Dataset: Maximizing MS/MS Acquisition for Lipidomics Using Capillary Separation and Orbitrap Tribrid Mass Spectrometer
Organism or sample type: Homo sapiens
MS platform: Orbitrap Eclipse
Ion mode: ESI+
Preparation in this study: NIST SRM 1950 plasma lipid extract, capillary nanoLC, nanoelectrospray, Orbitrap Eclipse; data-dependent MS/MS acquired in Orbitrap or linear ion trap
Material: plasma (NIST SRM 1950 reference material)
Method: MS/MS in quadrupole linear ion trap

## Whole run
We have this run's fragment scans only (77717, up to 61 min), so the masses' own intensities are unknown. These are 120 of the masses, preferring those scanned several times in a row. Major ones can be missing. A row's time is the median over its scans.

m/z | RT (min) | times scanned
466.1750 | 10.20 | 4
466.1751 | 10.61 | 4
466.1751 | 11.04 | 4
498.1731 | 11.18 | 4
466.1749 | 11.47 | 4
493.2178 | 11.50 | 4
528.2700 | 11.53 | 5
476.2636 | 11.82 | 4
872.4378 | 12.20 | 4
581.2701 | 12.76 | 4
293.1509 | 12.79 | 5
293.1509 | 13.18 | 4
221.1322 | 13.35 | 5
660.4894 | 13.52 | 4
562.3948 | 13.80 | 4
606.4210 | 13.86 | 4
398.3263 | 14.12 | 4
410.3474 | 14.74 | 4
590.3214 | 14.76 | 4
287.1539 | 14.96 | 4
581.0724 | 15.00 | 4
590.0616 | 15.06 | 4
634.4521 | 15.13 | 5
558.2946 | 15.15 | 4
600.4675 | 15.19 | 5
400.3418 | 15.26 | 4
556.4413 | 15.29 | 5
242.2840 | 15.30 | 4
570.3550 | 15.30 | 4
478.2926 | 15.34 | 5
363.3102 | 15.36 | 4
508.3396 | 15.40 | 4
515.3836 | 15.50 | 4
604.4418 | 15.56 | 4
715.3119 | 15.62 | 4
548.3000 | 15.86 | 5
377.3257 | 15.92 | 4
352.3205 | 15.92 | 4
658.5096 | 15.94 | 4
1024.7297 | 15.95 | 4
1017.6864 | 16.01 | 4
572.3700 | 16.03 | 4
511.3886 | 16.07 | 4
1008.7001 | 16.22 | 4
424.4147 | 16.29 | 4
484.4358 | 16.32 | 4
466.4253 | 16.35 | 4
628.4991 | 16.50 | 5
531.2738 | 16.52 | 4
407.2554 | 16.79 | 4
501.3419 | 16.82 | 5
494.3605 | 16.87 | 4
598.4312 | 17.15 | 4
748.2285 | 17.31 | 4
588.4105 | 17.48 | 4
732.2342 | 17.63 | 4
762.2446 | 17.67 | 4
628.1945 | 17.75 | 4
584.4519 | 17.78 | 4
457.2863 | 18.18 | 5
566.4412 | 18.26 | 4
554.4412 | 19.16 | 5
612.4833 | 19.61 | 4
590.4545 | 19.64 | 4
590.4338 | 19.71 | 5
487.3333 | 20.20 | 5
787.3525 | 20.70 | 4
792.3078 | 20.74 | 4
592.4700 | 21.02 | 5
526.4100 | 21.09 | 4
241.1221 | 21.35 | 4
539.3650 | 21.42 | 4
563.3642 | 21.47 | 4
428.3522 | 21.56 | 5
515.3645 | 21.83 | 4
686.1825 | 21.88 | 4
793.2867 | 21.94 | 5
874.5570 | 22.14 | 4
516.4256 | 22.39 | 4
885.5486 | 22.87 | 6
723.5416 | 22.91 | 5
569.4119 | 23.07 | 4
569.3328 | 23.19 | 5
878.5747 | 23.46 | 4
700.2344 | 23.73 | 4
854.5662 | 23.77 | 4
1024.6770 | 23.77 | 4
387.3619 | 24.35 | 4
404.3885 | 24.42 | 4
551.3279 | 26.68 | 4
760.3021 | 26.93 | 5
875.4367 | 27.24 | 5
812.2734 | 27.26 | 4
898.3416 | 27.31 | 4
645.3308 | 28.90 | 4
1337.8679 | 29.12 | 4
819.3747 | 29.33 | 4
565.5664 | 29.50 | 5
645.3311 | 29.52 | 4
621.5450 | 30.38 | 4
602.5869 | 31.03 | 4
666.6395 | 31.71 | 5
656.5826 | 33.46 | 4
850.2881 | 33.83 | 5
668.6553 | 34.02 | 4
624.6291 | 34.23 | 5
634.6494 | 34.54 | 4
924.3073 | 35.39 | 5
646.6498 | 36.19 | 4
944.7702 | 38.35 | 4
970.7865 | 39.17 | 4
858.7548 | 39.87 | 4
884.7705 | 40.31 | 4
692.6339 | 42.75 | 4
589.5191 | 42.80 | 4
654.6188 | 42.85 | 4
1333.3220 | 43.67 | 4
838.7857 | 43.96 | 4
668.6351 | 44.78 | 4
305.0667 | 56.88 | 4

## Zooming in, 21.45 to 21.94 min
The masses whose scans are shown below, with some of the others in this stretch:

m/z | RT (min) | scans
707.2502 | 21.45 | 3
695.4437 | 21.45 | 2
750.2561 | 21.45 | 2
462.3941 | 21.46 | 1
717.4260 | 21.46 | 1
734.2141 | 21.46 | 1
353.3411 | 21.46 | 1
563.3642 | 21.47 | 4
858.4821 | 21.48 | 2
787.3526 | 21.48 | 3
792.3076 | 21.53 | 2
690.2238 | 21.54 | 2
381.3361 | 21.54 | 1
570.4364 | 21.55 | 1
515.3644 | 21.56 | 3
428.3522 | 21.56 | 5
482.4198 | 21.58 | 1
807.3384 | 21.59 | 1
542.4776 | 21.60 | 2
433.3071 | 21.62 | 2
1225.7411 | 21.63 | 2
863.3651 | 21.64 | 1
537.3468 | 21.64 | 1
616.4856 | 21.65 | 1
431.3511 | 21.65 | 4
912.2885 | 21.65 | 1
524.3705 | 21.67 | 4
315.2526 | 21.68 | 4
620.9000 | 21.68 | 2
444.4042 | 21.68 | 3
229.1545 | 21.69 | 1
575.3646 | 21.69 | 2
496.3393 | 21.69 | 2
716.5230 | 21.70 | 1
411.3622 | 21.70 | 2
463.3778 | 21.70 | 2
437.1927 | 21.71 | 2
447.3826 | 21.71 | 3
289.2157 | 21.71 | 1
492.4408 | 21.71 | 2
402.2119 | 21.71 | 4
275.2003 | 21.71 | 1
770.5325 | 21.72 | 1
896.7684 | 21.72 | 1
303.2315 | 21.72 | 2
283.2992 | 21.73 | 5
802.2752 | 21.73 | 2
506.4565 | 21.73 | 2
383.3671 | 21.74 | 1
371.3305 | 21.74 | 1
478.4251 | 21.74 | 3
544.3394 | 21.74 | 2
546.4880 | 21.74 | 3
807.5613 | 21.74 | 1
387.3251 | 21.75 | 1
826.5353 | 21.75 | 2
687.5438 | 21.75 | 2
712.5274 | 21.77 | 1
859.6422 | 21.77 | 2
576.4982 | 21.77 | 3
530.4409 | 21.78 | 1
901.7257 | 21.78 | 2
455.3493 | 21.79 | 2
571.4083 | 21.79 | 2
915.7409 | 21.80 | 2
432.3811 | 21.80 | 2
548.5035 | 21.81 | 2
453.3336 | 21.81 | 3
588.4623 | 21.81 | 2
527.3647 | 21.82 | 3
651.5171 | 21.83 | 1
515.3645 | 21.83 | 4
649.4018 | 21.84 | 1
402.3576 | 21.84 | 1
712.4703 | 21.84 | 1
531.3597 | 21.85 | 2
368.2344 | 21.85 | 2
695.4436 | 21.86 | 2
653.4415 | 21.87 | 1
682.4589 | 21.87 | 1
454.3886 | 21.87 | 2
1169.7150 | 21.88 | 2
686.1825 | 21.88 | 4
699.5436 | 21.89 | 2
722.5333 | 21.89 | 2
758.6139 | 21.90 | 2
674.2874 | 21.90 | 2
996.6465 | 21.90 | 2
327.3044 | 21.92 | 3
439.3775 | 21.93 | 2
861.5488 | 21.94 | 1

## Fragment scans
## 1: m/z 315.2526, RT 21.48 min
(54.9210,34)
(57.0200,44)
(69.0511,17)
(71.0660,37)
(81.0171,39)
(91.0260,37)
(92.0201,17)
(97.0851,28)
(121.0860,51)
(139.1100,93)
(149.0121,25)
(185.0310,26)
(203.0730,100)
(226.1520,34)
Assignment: Composition C18H35O4+; not identified further. A better scan would help confirm this. Much of the strong signal is not assigned to this ion.

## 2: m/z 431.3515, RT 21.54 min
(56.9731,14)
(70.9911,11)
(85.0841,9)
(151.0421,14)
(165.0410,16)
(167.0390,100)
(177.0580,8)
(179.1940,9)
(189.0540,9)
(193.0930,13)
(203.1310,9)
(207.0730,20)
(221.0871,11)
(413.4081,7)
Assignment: Composition C28H47O3+; not identified further. A better scan would help confirm this. Much of the strong signal is not assigned to this ion.

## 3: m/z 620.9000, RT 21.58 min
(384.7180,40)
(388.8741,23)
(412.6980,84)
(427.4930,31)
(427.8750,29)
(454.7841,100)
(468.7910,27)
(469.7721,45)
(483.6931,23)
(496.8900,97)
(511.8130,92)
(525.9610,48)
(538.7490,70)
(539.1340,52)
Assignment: Reads as inorganic or metal-containing ion.

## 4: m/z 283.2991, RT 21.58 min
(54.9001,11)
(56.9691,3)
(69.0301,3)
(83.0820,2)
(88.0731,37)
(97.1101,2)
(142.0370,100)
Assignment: Tentative composition C19H39O+. A better scan would help confirm this. Much of the strong signal is not assigned to this ion.

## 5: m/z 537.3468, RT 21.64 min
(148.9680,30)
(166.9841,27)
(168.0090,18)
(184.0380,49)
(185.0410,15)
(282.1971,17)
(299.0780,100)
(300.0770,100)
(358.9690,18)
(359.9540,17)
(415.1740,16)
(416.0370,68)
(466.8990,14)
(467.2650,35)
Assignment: Tentative composition C32H51NaO3P+. This ion alone may not settle the call.

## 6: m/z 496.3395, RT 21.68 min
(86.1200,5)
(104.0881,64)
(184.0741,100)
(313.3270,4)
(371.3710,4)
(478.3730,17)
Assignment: Tentative composition C24H51NO7P+.

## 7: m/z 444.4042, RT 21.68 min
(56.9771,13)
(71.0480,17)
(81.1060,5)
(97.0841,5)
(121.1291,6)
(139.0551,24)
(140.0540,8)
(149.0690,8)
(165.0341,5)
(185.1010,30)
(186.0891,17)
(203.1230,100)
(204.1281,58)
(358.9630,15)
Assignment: Tentative composition C26H54NO4+. Much of the strong signal is not assigned to this ion.

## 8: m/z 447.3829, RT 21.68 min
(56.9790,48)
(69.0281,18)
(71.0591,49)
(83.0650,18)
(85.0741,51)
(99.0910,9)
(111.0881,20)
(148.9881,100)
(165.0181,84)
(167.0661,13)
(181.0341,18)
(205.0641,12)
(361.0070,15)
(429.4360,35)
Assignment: Tentative composition C29H51O3+. A better scan would help confirm this. Much of the strong signal is not assigned to this ion.

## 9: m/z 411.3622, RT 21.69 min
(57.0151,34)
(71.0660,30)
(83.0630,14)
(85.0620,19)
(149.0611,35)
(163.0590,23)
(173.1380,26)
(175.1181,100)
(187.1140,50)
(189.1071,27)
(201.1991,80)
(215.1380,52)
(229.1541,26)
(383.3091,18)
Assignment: Tentative composition C29H47O+. A better scan would help confirm this. Much of the strong signal is not assigned to this ion.

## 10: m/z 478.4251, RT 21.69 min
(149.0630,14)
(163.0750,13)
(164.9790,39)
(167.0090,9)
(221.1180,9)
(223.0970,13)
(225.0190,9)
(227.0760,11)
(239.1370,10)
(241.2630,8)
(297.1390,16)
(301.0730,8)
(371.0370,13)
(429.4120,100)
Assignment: Tentative composition C30H56NO3+. A better scan would help confirm this.

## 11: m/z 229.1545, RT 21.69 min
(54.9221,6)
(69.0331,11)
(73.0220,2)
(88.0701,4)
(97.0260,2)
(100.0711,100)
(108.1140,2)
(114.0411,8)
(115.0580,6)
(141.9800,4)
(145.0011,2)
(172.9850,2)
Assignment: Tentative composition C11H21N2O3+. A better scan would help confirm this. Much of the strong signal is not assigned to this ion.

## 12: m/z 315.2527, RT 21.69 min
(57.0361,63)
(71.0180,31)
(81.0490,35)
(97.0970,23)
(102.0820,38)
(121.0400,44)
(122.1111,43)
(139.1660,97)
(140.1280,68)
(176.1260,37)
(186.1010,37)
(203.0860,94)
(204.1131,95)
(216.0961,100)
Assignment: Tentative composition C18H35O4+. Much of the strong signal is not assigned to this ion.

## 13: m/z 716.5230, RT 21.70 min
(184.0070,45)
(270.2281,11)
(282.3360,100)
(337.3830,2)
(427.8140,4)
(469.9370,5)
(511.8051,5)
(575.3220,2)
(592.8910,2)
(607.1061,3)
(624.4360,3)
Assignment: Tentative composition C39H75NO8P+. Much of the strong signal is not assigned to this ion.

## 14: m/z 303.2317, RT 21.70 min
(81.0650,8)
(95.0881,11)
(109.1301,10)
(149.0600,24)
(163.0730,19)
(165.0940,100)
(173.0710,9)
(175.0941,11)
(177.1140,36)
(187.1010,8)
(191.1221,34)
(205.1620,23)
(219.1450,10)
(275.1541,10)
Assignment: Tentative composition C20H31O2+. Much of the strong signal is not assigned to this ion.

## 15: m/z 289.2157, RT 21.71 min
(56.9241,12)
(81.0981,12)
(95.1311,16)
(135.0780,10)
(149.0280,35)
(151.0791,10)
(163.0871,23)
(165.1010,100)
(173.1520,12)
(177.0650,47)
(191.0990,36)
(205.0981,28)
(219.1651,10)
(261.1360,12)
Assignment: Tentative composition C19H29O2+. A better scan would help confirm this. Much of the strong signal is not assigned to this ion.

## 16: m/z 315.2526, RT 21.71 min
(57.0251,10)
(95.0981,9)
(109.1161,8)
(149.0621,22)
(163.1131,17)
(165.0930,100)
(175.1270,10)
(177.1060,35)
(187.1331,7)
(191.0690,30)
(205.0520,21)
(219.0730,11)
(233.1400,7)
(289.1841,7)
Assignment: Composition C18H35O4+; not identified further. A better scan would help confirm this. Much of the strong signal is not assigned to this ion.

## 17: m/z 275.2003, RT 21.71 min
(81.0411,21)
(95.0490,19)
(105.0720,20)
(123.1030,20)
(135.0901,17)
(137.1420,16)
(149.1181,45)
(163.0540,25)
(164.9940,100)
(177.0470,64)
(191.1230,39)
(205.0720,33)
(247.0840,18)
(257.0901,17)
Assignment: Tentative composition C18H27O2+. Much of the strong signal is not assigned to this ion.

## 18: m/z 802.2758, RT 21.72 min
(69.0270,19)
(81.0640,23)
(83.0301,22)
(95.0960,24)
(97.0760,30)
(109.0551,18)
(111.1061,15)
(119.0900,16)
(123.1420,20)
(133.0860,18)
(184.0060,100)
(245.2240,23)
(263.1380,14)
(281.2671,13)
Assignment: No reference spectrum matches. Formula: undetermined.

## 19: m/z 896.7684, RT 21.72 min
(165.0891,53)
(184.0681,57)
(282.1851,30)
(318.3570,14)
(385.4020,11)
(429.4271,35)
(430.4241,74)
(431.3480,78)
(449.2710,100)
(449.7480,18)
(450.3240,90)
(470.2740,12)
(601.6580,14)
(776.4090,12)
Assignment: Tentative composition C57H102NO6+.

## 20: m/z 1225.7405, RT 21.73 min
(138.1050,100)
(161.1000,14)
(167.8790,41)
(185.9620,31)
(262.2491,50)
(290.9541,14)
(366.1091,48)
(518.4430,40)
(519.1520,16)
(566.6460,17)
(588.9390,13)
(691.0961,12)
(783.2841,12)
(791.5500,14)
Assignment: Tentative composition C60H109N2O23+. A better scan would help confirm this. Much of the strong signal is not assigned to this ion.

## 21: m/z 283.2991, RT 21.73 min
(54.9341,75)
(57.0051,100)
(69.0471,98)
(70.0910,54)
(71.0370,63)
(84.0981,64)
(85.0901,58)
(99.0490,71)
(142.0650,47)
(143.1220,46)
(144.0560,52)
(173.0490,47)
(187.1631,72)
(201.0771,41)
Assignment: Composition C19H39O+; not identified further. A better scan would help confirm this. Much of the strong signal is not assigned to this ion.

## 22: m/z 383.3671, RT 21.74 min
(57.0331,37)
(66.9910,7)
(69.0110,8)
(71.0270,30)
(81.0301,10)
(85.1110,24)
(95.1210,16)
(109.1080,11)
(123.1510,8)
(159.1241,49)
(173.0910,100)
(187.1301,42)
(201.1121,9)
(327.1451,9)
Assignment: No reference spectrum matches. Formula: undetermined.

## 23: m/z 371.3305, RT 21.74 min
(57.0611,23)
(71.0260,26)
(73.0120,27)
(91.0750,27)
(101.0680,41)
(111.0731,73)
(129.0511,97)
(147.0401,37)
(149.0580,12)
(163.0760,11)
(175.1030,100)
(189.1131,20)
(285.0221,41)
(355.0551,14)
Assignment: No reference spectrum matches. Formula: undetermined.

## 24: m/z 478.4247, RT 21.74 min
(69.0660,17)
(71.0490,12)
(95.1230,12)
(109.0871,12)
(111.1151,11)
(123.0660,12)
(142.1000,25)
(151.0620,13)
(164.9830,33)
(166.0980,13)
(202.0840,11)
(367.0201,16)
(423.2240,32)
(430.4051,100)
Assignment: Tentative composition C30H56NO3+. A better scan would help confirm this. Much of the strong signal is not assigned to this ion.

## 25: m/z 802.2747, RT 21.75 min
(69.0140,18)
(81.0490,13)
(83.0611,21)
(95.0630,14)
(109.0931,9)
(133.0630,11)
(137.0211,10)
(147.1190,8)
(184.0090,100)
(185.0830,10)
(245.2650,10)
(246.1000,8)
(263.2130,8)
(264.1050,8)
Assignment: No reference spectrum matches. Formula: undetermined.

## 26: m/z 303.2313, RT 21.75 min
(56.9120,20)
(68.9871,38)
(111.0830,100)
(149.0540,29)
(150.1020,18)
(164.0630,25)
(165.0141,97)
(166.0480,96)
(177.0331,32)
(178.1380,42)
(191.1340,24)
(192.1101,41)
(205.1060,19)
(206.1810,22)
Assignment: Tentative composition C20H31O2+. A better scan would help confirm this. Much of the strong signal is not assigned to this ion.

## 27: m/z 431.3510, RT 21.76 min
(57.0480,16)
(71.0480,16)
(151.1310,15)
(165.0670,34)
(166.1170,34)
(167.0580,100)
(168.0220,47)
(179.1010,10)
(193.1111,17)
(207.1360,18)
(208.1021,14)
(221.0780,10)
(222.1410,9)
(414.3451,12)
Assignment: Tentative composition C28H47O3+. A better scan would help confirm this. Much of the strong signal is not assigned to this ion.

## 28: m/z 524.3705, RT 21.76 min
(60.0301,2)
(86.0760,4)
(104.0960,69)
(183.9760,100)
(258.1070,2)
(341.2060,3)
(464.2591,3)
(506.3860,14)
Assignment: Composition C26H55NO7P+; not identified further. Likely class: Glycerophospholipids.

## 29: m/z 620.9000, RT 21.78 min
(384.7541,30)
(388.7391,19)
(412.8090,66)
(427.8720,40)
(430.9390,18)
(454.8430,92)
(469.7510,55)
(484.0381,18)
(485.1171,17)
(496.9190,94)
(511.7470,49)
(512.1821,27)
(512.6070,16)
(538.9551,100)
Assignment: Reads as inorganic or metal-containing ion.

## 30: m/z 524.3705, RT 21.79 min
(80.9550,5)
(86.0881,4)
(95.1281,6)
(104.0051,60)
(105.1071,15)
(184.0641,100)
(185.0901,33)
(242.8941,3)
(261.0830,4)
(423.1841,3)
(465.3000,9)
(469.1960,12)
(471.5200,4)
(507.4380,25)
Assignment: Tentative composition C26H55NO7P+. A better scan would help confirm this. Much of the strong signal is not assigned to this ion.

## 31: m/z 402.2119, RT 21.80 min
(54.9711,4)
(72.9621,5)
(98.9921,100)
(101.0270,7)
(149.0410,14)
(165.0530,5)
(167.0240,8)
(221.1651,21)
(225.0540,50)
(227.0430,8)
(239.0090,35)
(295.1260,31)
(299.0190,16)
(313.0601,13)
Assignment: Reads as siloxane background ion. A better scan would help confirm this.

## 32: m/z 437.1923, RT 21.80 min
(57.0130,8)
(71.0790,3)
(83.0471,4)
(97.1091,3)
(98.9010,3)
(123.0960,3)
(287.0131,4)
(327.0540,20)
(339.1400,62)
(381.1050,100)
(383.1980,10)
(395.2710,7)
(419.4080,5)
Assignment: Tentative composition C24H30NaO6+. This ion alone may not settle the call.

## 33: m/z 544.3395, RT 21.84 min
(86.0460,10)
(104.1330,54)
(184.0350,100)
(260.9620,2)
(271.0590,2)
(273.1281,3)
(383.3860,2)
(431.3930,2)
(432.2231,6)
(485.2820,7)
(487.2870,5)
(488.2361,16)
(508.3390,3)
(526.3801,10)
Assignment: Tentative composition C26H52NNaO7P+. This ion alone may not settle the call.

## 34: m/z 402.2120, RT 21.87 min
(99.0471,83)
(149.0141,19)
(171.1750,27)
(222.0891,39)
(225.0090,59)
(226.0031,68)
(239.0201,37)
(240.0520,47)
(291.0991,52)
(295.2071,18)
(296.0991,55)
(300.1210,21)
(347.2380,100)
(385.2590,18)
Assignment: Tentative composition C19H32NO8+. Much of the strong signal is not assigned to this ion.

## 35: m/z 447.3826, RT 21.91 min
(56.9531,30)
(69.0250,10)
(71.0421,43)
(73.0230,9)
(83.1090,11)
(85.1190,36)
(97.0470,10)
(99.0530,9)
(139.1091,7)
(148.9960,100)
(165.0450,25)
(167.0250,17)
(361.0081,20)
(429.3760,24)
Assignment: Tentative composition C29H51O3+. A better scan would help confirm this. Much of the strong signal is not assigned to this ion.

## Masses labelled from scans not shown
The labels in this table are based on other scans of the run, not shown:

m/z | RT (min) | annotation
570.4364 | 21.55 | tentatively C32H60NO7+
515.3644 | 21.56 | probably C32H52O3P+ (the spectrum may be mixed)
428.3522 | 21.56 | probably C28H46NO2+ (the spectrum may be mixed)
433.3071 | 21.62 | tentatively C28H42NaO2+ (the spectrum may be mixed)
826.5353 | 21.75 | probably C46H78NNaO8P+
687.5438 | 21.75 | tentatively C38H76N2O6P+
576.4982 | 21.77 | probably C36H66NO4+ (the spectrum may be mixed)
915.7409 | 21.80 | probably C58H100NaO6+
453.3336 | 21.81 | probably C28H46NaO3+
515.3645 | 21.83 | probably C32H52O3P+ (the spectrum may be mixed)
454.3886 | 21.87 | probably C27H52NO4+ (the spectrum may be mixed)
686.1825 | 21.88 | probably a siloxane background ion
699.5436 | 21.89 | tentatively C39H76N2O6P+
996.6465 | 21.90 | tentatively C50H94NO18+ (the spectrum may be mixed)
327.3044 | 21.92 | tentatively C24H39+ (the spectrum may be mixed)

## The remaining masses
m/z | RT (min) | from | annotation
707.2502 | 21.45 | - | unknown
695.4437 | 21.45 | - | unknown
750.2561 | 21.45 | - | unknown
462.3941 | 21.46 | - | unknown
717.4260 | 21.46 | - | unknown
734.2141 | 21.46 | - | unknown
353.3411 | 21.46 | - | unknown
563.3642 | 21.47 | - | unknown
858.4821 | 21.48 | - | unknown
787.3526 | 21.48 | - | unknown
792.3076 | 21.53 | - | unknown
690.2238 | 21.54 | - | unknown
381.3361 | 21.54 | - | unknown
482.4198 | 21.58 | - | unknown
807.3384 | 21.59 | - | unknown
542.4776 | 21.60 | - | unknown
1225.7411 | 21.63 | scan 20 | tentatively C60H109N2O23+ (the spectrum may be mixed)
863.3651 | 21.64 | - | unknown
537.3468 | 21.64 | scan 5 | tentatively C32H51NaO3P+
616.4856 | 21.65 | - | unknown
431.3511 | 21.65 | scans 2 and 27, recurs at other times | probably C28H47O3+ (the spectrum may be mixed) (perhaps background, or a peak's tail)
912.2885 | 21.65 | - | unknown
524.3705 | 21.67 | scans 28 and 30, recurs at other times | C26H55NO7P+ (perhaps background, or a peak's tail)
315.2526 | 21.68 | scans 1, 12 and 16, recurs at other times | probably C18H35O4+ (the spectrum may be mixed) (perhaps background, or a peak's tail)
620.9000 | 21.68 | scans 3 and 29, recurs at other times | probably an inorganic or metal-containing ion (perhaps background, or a peak's tail)
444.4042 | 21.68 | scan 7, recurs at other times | tentatively C26H54NO4+ (the spectrum may be mixed) (perhaps background, or a peak's tail)
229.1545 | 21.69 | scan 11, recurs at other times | tentatively C11H21N2O3+ (the spectrum may be mixed) (perhaps background, or a peak's tail)
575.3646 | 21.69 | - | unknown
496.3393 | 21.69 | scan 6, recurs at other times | tentatively C24H51NO7P+ (perhaps background, or a peak's tail)
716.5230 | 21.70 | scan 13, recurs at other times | tentatively C39H75NO8P+ (the spectrum may be mixed) (perhaps background, or a peak's tail)
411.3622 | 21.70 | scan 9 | tentatively C29H47O+ (the spectrum may be mixed)
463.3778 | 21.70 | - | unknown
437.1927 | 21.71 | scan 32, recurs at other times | tentatively C24H30NaO6+ (perhaps background, or a peak's tail)
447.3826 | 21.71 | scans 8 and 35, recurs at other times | tentatively C29H51O3+ (the spectrum may be mixed) (perhaps background, or a peak's tail)
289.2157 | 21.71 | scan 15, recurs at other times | tentatively C19H29O2+ (the spectrum may be mixed) (perhaps background, or a peak's tail)
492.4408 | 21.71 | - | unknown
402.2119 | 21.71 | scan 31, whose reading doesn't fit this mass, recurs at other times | unknown (perhaps background, or a peak's tail)
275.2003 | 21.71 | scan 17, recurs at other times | tentatively C18H27O2+ (the spectrum may be mixed) (perhaps background, or a peak's tail)
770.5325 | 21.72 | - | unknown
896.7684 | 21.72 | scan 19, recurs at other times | tentatively C57H102NO6+ (perhaps background, or a peak's tail)
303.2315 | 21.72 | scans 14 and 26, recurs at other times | tentatively C20H31O2+ (the spectrum may be mixed) (perhaps background, or a peak's tail)
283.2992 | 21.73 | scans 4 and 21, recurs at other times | tentatively C19H39O+ (the spectrum may be mixed) (perhaps background, or a peak's tail)
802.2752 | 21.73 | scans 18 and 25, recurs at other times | unknown (perhaps background, or a peak's tail)
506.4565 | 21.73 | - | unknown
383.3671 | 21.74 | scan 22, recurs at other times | unknown (perhaps background, or a peak's tail)
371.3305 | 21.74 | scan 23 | unknown
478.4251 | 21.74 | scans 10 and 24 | tentatively C30H56NO3+
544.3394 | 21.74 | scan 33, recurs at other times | tentatively C26H52NNaO7P+ (perhaps background, or a peak's tail)
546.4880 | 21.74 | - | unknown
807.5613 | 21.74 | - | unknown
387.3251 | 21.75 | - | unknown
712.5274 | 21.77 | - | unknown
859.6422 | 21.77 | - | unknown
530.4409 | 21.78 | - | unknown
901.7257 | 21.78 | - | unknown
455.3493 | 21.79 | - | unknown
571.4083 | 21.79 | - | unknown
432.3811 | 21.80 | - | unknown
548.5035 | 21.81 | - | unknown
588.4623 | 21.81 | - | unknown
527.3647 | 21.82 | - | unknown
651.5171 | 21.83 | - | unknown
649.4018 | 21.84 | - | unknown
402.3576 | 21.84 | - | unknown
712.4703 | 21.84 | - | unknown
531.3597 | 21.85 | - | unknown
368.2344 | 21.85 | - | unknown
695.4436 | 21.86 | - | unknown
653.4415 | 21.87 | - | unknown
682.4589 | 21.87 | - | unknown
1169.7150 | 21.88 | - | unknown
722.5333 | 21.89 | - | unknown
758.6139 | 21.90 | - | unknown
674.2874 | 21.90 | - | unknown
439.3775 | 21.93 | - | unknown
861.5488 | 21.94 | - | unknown